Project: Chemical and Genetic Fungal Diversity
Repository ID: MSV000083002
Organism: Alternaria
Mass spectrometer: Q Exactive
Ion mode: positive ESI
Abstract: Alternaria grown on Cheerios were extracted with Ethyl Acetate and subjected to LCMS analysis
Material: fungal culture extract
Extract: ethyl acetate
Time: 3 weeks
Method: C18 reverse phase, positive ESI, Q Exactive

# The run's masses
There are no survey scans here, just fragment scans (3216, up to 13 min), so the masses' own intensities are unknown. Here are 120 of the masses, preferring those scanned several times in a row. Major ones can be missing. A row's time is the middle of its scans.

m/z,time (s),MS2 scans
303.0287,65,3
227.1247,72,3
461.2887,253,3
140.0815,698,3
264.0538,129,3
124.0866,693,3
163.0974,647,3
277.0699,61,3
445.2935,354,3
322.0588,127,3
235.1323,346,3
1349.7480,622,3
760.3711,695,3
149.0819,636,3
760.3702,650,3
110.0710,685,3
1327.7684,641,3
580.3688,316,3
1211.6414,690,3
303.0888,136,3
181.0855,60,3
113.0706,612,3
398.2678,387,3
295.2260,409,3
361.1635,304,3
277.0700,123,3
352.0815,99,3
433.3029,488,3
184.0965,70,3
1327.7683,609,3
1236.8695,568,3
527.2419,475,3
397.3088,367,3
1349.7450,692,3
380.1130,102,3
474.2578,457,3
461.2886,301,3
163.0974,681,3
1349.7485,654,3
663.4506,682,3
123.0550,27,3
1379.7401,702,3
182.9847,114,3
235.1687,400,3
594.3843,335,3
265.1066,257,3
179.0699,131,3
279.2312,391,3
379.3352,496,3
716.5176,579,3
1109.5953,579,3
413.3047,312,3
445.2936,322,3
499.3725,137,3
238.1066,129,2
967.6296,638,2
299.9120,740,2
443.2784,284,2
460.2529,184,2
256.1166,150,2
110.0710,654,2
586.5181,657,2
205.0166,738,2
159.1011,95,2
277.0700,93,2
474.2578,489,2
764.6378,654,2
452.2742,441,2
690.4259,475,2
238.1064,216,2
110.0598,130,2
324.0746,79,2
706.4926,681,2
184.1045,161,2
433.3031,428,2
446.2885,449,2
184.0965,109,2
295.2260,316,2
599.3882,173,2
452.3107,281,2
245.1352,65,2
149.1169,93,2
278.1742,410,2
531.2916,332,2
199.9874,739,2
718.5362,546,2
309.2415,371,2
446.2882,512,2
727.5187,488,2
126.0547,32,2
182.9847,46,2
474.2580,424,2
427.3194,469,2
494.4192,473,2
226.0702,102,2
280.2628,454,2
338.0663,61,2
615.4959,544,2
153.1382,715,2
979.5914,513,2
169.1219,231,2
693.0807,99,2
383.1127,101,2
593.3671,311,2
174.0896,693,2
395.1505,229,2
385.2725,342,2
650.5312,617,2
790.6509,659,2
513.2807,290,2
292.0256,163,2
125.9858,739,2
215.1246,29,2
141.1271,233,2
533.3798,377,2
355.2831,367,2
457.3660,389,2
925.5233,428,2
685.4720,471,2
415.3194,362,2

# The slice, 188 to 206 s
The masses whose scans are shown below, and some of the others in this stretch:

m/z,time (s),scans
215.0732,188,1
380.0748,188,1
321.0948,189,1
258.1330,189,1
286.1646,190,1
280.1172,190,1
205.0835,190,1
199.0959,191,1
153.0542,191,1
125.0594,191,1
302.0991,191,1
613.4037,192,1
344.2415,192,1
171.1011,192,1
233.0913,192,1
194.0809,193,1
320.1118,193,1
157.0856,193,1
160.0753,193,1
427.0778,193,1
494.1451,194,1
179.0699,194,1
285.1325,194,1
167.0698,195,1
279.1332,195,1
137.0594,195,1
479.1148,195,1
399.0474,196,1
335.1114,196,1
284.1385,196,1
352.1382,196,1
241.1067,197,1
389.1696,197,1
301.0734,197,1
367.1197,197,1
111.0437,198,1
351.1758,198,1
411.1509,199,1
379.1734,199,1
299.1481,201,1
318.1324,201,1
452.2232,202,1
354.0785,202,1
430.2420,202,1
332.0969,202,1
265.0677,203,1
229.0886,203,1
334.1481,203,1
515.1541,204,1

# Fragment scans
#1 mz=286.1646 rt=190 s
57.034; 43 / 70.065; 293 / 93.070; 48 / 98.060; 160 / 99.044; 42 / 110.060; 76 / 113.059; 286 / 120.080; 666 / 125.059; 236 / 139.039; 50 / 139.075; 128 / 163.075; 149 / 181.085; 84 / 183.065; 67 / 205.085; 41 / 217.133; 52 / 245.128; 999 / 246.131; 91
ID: Ion formula probably C14H24NO5+. A better scan would help confirm this. (p = 0.73).
Peak assignments: 205.085: C12H13O3+; 183.065: C9H11O4+; 181.085: C10H13O3+; 139.075: C8H11O2+; 139.039: C7H7O3+; 125.059: C7H9O2+; 120.080: C8H10N+; 113.059: C6H9O2+; 110.060: C6H8NO+; 99.044: C5H7O2+; 98.060: C5H8NO+; 93.070: C7H9+; 70.065: C4H8N+; 57.034: C3H5O+

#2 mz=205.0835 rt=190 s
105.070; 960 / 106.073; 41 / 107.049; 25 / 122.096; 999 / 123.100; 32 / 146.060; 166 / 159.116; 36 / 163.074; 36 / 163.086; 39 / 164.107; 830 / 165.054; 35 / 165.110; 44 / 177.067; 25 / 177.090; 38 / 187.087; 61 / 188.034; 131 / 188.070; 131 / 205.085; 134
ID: Ion formula probably C10H14NaO3+. A better scan would help confirm this. Some main peaks are unassigned, so the spectrum may be mixed.

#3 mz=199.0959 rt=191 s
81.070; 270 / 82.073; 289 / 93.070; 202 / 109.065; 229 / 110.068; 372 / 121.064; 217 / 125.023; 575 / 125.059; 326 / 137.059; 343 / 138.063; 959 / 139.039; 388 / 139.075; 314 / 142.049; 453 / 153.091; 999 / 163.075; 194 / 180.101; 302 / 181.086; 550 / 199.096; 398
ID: C10H15O4+; most likely C10H14O4 as [M+H]+. No structure assigned. (p = 0.97).
Peak assignments: 199.096: C10H15O4+ precursor; 181.086: C10H13O3+ loss of H2O; 163.075: C10H11O2+ loss of 2 H2O; 153.091: C9H13O2+ loss of CH2O2; 139.075: C8H11O2+ loss of C2H4O2; 139.039: C7H7O3+ loss of C3H8O; 137.059: C8H9O2+ loss of C2H6O2; 125.059: C7H9O2+ loss of C3H6O2; 125.023: C6H5O3+ loss of C4H10O; 121.064: C8H9O+ loss of C2H6O3; 109.065: C7H9O+ loss of C3H6O3; 93.070: C7H9+; 81.070: C6H9+

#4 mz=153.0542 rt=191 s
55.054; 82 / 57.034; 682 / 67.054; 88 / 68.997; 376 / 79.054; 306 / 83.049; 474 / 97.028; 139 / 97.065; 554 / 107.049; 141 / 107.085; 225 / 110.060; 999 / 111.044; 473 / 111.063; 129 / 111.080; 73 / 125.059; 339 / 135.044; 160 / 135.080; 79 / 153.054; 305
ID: The ion is C8H9O3+. (p = 1.00).
Peak assignments: 153.054: C8H9O3+ precursor; 135.044: C8H7O2+ loss of H2O; 125.059: C7H9O2+ loss of CO; 111.044: C6H7O2+ loss of C2H2O; 107.049: C7H7O+ loss of CH2O2; 97.065: C6H9O+ loss of C2O2; 97.028: C5H5O2+ loss of C3H4O; 83.049: C5H7O+ loss of C3H2O2; 79.054: C6H7+ loss of C2H2O3; 68.997: C3HO2+ loss of C5H8O; 67.054: C5H7+ loss of C3H2O3; 57.034: C3H5O+ loss of C5H4O2; 55.054: C4H7+ loss of C4H2O3

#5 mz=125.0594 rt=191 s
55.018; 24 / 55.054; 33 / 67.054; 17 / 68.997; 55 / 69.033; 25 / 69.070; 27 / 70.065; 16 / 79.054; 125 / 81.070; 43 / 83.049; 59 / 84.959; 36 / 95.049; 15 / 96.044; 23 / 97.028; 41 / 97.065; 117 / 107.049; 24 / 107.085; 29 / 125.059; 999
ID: Precursor loses CO to 97.065, C2H2O to 83.049, CH2O2 to 79.054, C4H8 to 68.997. Small ions: 107.049 C7H7O+, 97.065 C6H9O+, 97.028 C5H5O2+, 96.044 C5H6NO+, 95.049 C6H7O+, 83.049 C5H7O+, 81.070 C6H9+, 79.054 C6H7+, 69.070 C5H9+, 69.033 C4H5O+, 67.054 C5H7+, 55.054 C4H7+, 55.018 C3H3O+.

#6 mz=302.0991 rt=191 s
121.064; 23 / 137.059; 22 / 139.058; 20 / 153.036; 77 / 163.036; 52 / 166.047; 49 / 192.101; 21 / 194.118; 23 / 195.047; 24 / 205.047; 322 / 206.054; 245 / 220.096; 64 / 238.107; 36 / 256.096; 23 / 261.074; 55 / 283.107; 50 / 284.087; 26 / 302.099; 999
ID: C14H17NNaO5+; most likely C14H17NO5 as [M+Na]+. No structure assigned. (p = 0.81).
Peak assignments: 302.099: C14H17NNaO5+ precursor; 261.074: C14H13O5+; 238.107: C12H16NO4+ loss of C2HNaO; 220.096: C12H14NO3+ loss of C2H3NaO2; 206.054: C9H11NaO4+•; 205.047: C9H10NaO4+ loss of C5H7NO; 194.118: C11H16NO2+; 192.101: C11H14NO2+; 166.047: C6H9NNaO3+; 163.036: C7H8NaO3+; 137.059: C8H9O2+; 121.064: C8H9O+

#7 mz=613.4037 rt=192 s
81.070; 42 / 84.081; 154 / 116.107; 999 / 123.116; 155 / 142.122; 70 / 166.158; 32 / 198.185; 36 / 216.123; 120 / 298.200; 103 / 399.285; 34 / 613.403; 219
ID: C32H57N2O9+; most likely C32H56N2O9 as [M+H]+. No structure assigned. (p = 0.78).
Peak assignments: 613.403: C32H57N2O9+ precursor; 298.200: C16H28NO4+; 216.123: C10H18NO4+; 142.122: C8H16NO+; 123.116: C9H15+; 116.107: C6H14NO+; 84.081: C5H10N+; 81.070: C6H9+

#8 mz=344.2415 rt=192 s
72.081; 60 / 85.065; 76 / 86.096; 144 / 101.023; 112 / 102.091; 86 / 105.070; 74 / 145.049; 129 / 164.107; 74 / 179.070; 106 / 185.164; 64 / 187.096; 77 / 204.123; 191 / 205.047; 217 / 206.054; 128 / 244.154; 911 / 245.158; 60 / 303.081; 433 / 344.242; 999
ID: C18H34NO5+; most likely C18H33NO5 as [M+H]+. No structure assigned. (p = 0.85). Likely class: Fatty Acyls. A better scan would help confirm this.
Peak assignments: 344.242: C18H34NO5+ precursor; 244.154: C12H22NO4+; 204.123: C9H18NO4+; 187.096: C9H15O4+; 179.070: C10H11O3+; 164.107: C10H14NO+; 145.049: C6H9O4+; 105.070: C8H9+; 102.091: C5H12NO+; 101.023: C4H5O3+; 86.096: C5H12N+; 85.065: C5H9O+; 72.081: C4H10N+

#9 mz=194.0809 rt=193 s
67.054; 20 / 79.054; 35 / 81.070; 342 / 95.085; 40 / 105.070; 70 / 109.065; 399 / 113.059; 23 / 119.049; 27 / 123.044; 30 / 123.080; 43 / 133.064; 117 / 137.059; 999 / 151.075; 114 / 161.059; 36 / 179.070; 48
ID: The ion is C10H12NO3+. (p = 0.96).
Peak assignments: 151.075: C9H11O2+ loss of HNCO; 137.059: C8H9O2+ loss of C2H3NO; 133.064: C9H9O+ loss of CH3NO2; 123.080: C8H11O+ loss of C2HNO2; 109.065: C7H9O+ loss of C3H3NO2; 105.070: C8H9+ loss of C2H3NO3; 95.085: C7H11+ loss of C3HNO3; 81.070: C6H9+

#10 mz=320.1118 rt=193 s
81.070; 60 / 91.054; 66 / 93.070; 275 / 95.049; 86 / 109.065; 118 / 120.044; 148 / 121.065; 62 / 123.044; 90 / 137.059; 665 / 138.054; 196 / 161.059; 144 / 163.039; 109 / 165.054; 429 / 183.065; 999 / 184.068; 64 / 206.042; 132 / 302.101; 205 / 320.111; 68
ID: C16H18NO6+; most likely C16H17NO6 as [M+H]+. No structure assigned. (p = 0.96).
Peak assignments: 320.111: C16H18NO6+ precursor; 302.101: C16H16NO5+ loss of H2O; 183.065: C9H11O4+; 165.054: C9H9O3+; 163.039: C9H7O3+; 161.059: C10H9O2+; 138.054: C7H8NO2+; 137.059: C8H9O2+; 123.044: C7H7O2+; 121.065: C8H9O+; 120.044: C7H6NO+; 109.065: C7H9O+; 95.049: C6H7O+; 93.070: C7H9+; 91.054: C7H7+; 81.070: C6H9+

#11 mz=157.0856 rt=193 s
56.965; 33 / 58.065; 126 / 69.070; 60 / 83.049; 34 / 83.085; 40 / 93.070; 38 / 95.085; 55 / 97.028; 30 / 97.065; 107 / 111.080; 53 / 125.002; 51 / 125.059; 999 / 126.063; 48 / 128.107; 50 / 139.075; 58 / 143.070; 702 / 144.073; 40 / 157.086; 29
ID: C8H13O3+; most likely C8H12O3 as [M+H]+. No structure assigned. (p = 0.84).
Ranked candidates for C8H12O3 [M+H]+: methyl 2-(5-methyloxolan-2-ylidene)acetate, COC(=O)C=C1CCC(C)O1, p=0.07; 2-ethyl-4-methoxy-5-methylfuran-3-one, CCC1OC(C)=C(OC)C1=O, p=0.04; other, p=0.89
Peak assignments: 157.086: C8H13O3+ precursor; 143.070: C7H11O3+ loss of CH2; 139.075: C8H11O2+ loss of H2O; 125.059: C7H9O2+ loss of CH4O; 111.080: C7H11O+ loss of CH2O2; 97.065: C6H9O+ loss of C2H4O2; 95.085: C7H11+ loss of CH2O3; 83.085: C6H11+ loss of C2H2O3; 69.070: C5H9+ loss of C3H4O3

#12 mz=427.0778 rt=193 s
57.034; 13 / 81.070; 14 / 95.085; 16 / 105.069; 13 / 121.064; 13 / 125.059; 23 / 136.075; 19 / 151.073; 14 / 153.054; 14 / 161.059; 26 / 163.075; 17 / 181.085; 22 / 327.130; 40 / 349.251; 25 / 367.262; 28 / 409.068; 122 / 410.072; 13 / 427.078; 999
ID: Precursor loses H2O to 409.068. Small ions: 153.054 C8H9O3+, 136.075 C8H10NO+, 125.059 C7H9O2+, 121.064 C8H9O+, 105.069 C8H9+, 95.085 C7H11+, 81.070 C6H9+, 57.034 C3H5O+. Possible markers: 136.075 (tyrosine immonium).

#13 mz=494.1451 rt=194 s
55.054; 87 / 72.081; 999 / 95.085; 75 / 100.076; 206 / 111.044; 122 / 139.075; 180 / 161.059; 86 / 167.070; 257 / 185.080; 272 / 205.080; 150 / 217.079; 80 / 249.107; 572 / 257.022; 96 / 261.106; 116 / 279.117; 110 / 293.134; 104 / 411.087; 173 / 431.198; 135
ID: Small ions: 167.070 C9H11O3+, 111.044 C6H7O2+, 100.076 C5H10NO+, 95.085 C7H11+, 72.081 C4H10N+, 55.054 C4H7+.

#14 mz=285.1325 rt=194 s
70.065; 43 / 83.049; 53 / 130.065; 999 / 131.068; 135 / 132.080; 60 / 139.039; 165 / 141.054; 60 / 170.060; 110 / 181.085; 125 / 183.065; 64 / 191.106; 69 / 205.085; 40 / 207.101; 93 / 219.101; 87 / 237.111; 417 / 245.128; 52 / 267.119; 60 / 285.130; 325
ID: Reads as calcium adduct ion (CaC8H25N2O6+). (p = 0.52)

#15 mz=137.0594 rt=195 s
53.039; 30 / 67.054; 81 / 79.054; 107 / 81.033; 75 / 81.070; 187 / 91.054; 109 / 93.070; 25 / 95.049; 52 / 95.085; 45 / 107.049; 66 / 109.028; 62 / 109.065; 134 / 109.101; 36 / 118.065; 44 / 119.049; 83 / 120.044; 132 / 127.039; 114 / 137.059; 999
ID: The ion is C8H9O2+. (p = 1.00).
Peak assignments: 137.059: C8H9O2+ precursor; 119.049: C8H7O+ loss of H2O; 109.065: C7H9O+ loss of CO; 109.028: C6H5O2+ loss of C2H4; 107.049: C7H7O+ loss of CH2O; 95.049: C6H7O+ loss of C2H2O; 93.070: C7H9+ loss of CO2; 91.054: C7H7+ loss of CH2O2; 81.070: C6H9+ loss of C2O2; 81.033: C5H5O+ loss of C3H4O; 79.054: C6H7+ loss of C2H2O2; 67.054: C5H7+ loss of C3H2O2; 53.039: C4H5+ loss of C4H4O2

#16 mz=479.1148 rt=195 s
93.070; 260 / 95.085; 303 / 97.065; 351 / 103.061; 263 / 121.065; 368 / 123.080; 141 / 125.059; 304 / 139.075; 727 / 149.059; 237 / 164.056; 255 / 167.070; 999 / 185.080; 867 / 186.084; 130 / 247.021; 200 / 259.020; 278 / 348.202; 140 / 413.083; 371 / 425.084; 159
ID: Precursor loses 3 H2O to 425.084. Small ions: 164.056 C6H6N5O+, 139.075 C8H11O2+, 125.059 C7H9O2+, 123.080 C8H11O+, 121.065 C8H9O+, 97.065 C6H9O+, 95.085 C7H11+, 93.070 C7H9+.

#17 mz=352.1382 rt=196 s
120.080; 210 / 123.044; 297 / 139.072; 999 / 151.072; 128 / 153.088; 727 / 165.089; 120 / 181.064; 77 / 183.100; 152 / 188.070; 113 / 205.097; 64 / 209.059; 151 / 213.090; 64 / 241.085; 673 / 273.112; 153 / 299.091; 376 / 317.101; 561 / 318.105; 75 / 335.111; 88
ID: The ion is C17H22NO7+. (p = 0.98).
Peak assignments: 335.111: C17H19O7+ loss of NH3; 317.101: C17H17O6+ loss of H2O + NH3; 299.091: C17H15O5+ loss of 2 H2O + NH3; 273.112: C16H17O4+ loss of CH5NO3; 241.085: C15H13O3+; 213.090: C14H13O2+; 209.059: C14H9O2+; 188.070: C11H10NO2+; 183.100: C10H15O3+; 181.064: C13H9O+; 123.044: C7H7O2+

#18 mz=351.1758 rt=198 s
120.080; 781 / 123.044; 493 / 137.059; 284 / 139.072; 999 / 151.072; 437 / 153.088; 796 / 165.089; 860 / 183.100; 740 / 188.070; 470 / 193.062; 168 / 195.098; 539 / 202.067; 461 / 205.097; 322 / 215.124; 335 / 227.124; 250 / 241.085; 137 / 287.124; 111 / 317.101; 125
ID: Small ions: 137.059 C8H9O2+, 123.044 C7H7O2+, 120.080 C8H10N+. Possible markers: 120.080 (phenylalanine immonium).

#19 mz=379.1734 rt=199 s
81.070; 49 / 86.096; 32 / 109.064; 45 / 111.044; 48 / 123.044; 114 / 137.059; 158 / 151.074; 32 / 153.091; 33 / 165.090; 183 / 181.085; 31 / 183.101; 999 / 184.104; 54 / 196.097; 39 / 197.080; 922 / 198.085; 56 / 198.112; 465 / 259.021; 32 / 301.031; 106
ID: C20H27O7+; most likely C20H26O7 as [M+H]+. No structure assigned. (p = 0.70).
Ranked candidates for C20H26O7 [M+H]+: CC(=O)CC1CCCC=CC(=O)OC(CC(C)=O)CCC(=O)C=CC(=O)O1 (in silico), p=0.15; 4,7,9,9'-Tetrahydroxy-3,3'-dimethoxy-8-O-4'-neolignan, COc1cc(C(O)C(CO)Oc2ccc(CCCO)cc2OC)ccc1O, p=0.05; other, p=0.80
Peak assignments: 197.080: C10H13O4+; 183.101: C10H15O3+; 165.090: C10H13O2+; 137.059: C8H9O2+; 123.044: C7H7O2+; 111.044: C6H7O2+; 109.064: C7H9O+; 81.070: C6H9+

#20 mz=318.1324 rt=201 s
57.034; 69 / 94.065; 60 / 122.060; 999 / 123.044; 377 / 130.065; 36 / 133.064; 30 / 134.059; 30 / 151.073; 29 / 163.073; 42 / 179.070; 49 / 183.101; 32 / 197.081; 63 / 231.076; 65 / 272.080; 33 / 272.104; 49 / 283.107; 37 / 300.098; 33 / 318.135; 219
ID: Ranked ion formulas (unconfirmed): C17H20NO5+ 0.84. If right, neutral C17H19NO5, [M+H]+. Assuming C17H20NO5+: assigned product ions: 197.081 C10H13O4+, 179.070 C10H11O3+, 123.044 C7H7O2+, 122.060 C7H8NO+, 94.065 C6H8N+, 57.034 C3H5O+.

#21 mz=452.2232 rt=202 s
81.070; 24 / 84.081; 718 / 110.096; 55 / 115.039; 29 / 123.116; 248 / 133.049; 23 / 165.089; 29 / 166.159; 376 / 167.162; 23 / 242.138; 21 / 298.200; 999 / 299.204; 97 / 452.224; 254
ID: Tentatively COC(=O)CCC(=O)OCCN1C(C)(C)CC(OC(=O)CCC(=O)OC)CC1(C)C (C21H35NO8, [M+Na]+). (p = 0.52).
Ranked candidates for C21H35NO8 [M+Na]+: COC(=O)CCC(=O)OCCN1C(C)(C)CC(OC(=O)CCC(=O)OC)CC1(C)C, p=0.52; other, p=0.48
Peak assignments: 452.224: C21H35NNaO8+ precursor; 298.200: C16H28NO4+; 166.159: C11H20N+; 123.116: C9H15+; 110.096: C7H12N+; 84.081: C5H10N+

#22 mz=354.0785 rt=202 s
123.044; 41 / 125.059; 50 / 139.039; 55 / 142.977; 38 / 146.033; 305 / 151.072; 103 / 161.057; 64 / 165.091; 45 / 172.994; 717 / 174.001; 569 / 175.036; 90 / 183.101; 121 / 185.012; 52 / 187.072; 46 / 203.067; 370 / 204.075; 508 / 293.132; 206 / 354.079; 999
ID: Small ions: 139.039 C7H7O3+, 125.059 C7H9O2+, 123.044 C7H7O2+.

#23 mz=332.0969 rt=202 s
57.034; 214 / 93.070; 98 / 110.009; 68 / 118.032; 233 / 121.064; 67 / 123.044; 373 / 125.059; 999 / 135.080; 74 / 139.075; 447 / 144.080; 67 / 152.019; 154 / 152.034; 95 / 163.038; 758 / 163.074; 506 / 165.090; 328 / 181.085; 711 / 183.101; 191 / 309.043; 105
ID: Small ions: 125.059 C7H9O2+, 123.044 C7H7O2+, 121.064 C8H9O+, 93.070 C7H9+, 57.034 C3H5O+.

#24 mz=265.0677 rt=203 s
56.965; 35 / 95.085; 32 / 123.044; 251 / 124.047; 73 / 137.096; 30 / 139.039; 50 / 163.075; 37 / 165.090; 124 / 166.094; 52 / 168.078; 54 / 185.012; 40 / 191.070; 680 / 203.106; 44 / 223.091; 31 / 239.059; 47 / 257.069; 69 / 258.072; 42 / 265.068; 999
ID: C11H14NaO6+; most likely C11H14O6 as [M+Na]+. No structure assigned. Another ion of the same compound would help confirm this. (p = 0.71).
Peak assignments: 265.068: C11H14NaO6+ precursor; 191.070: C11H11O3+; 163.075: C10H11O2+; 139.039: C7H7O3+; 137.096: C9H13O+; 123.044: C7H7O2+; 95.085: C7H11+

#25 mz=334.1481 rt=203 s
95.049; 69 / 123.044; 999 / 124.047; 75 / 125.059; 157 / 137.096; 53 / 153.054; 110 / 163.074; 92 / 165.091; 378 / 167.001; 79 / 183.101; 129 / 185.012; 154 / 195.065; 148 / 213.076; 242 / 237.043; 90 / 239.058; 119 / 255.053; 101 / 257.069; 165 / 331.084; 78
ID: Ion formula probably C14H24NO8+. Another ion of the same compound would help confirm this. (p = 0.56).
Peak assignments: 213.076: C10H13O5+; 183.101: C10H15O3+; 165.091: C10H13O2+; 163.074: C10H11O2+; 153.054: C8H9O3+; 137.096: C9H13O+; 125.059: C7H9O2+; 123.044: C7H7O2+; 95.049: C6H7O+

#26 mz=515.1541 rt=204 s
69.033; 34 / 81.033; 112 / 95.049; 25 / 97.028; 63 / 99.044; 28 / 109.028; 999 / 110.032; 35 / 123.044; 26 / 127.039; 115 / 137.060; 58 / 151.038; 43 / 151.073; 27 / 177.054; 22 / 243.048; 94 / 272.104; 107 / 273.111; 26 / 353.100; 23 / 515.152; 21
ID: Small ions: 137.060 C8H9O2+, 127.039 C6H7O3+, 109.028 C6H5O2+, 97.028 C5H5O2+, 81.033 C5H5O+.

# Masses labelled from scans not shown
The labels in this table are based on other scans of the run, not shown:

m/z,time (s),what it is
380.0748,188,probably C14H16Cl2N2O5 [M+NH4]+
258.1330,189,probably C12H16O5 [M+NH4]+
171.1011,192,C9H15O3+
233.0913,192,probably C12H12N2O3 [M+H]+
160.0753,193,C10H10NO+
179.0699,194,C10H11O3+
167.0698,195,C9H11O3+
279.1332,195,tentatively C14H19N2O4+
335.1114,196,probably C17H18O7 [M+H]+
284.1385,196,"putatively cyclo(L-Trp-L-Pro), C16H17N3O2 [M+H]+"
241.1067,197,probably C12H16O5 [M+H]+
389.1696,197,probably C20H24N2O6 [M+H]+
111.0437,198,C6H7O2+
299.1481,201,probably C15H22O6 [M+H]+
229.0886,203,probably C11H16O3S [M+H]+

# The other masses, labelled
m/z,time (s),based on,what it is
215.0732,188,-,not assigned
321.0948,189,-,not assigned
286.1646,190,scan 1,tentatively C14H24NO5+
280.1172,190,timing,probably [M+H]+ of the molecule that gives 302.0991 (C14H17NO5)
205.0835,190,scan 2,tentatively C10H14NaO3+ (the spectrum may be mixed)
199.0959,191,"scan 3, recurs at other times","probably C10H14O4 [M+H]+ (perhaps background, or a peak's tail)"
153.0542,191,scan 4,C8H9O3+
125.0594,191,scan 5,not assigned
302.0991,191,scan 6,probably C14H17NO5 [M+Na]+
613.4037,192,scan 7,probably C32H56N2O9 [M+H]+
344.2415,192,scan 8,probably C18H33NO5 [M+H]+
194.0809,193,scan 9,C10H12NO3+
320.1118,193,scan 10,probably C16H17NO6 [M+H]+
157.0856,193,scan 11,probably C8H12O3 [M+H]+
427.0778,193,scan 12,not assigned
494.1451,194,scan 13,not assigned
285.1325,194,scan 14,probably a calcium adduct ion
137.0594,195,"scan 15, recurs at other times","C8H9O2+ (perhaps background, or a peak's tail)"
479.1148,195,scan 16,not assigned
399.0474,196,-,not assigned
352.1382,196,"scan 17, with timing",probably [M+NH4]+ of the molecule that gives 335.1114 (C17H18O7)
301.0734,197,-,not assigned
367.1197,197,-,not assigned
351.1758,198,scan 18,not assigned
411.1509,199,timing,probably [M+Na]+ of the molecule that gives 389.1696 (C20H24N2O6)
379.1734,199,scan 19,probably C20H26O7 [M+H]+
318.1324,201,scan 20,not assigned
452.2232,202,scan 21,"tentatively COC(=O)CCC(=O)OCCN1C(C)(C)CC(OC(=O)CCC(=O)OC)CC1(C)C, C21H35NO8 [M+Na]+, usually a lab contaminant"
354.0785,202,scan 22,not assigned
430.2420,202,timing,"probably [M+H]+ of the molecule that gives 452.2232 (C21H35NO8), usually a lab contaminant"
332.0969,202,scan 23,not assigned
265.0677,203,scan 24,probably C11H14O6 [M+Na]+
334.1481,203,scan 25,tentatively C14H24NO8+
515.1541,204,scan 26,not assigned

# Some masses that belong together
- At 191 s, 2 masses probably come from one molecule, C14H17NO5: 302.0991 [M+Na]+ and 280.1172 [M+H]+.
- At 196 s, 2 masses probably come from one molecule, C17H18O7: 335.1114 [M+H]+ and 352.1382 [M+NH4]+.
- At 197 s, 2 masses probably come from one molecule, C20H24N2O6: 389.1696 [M+H]+ and 411.1509 [M+Na]+.
- At 202 s, 2 masses probably come from one molecule, tentatively COC(=O)CCC(=O)OCCN1C(C)(C)CC(OC(=O)CCC(=O)OC)CC1(C)C (C21H35NO8), usually a lab contaminant: 452.2232 [M+Na]+ and 430.2420 [M+H]+.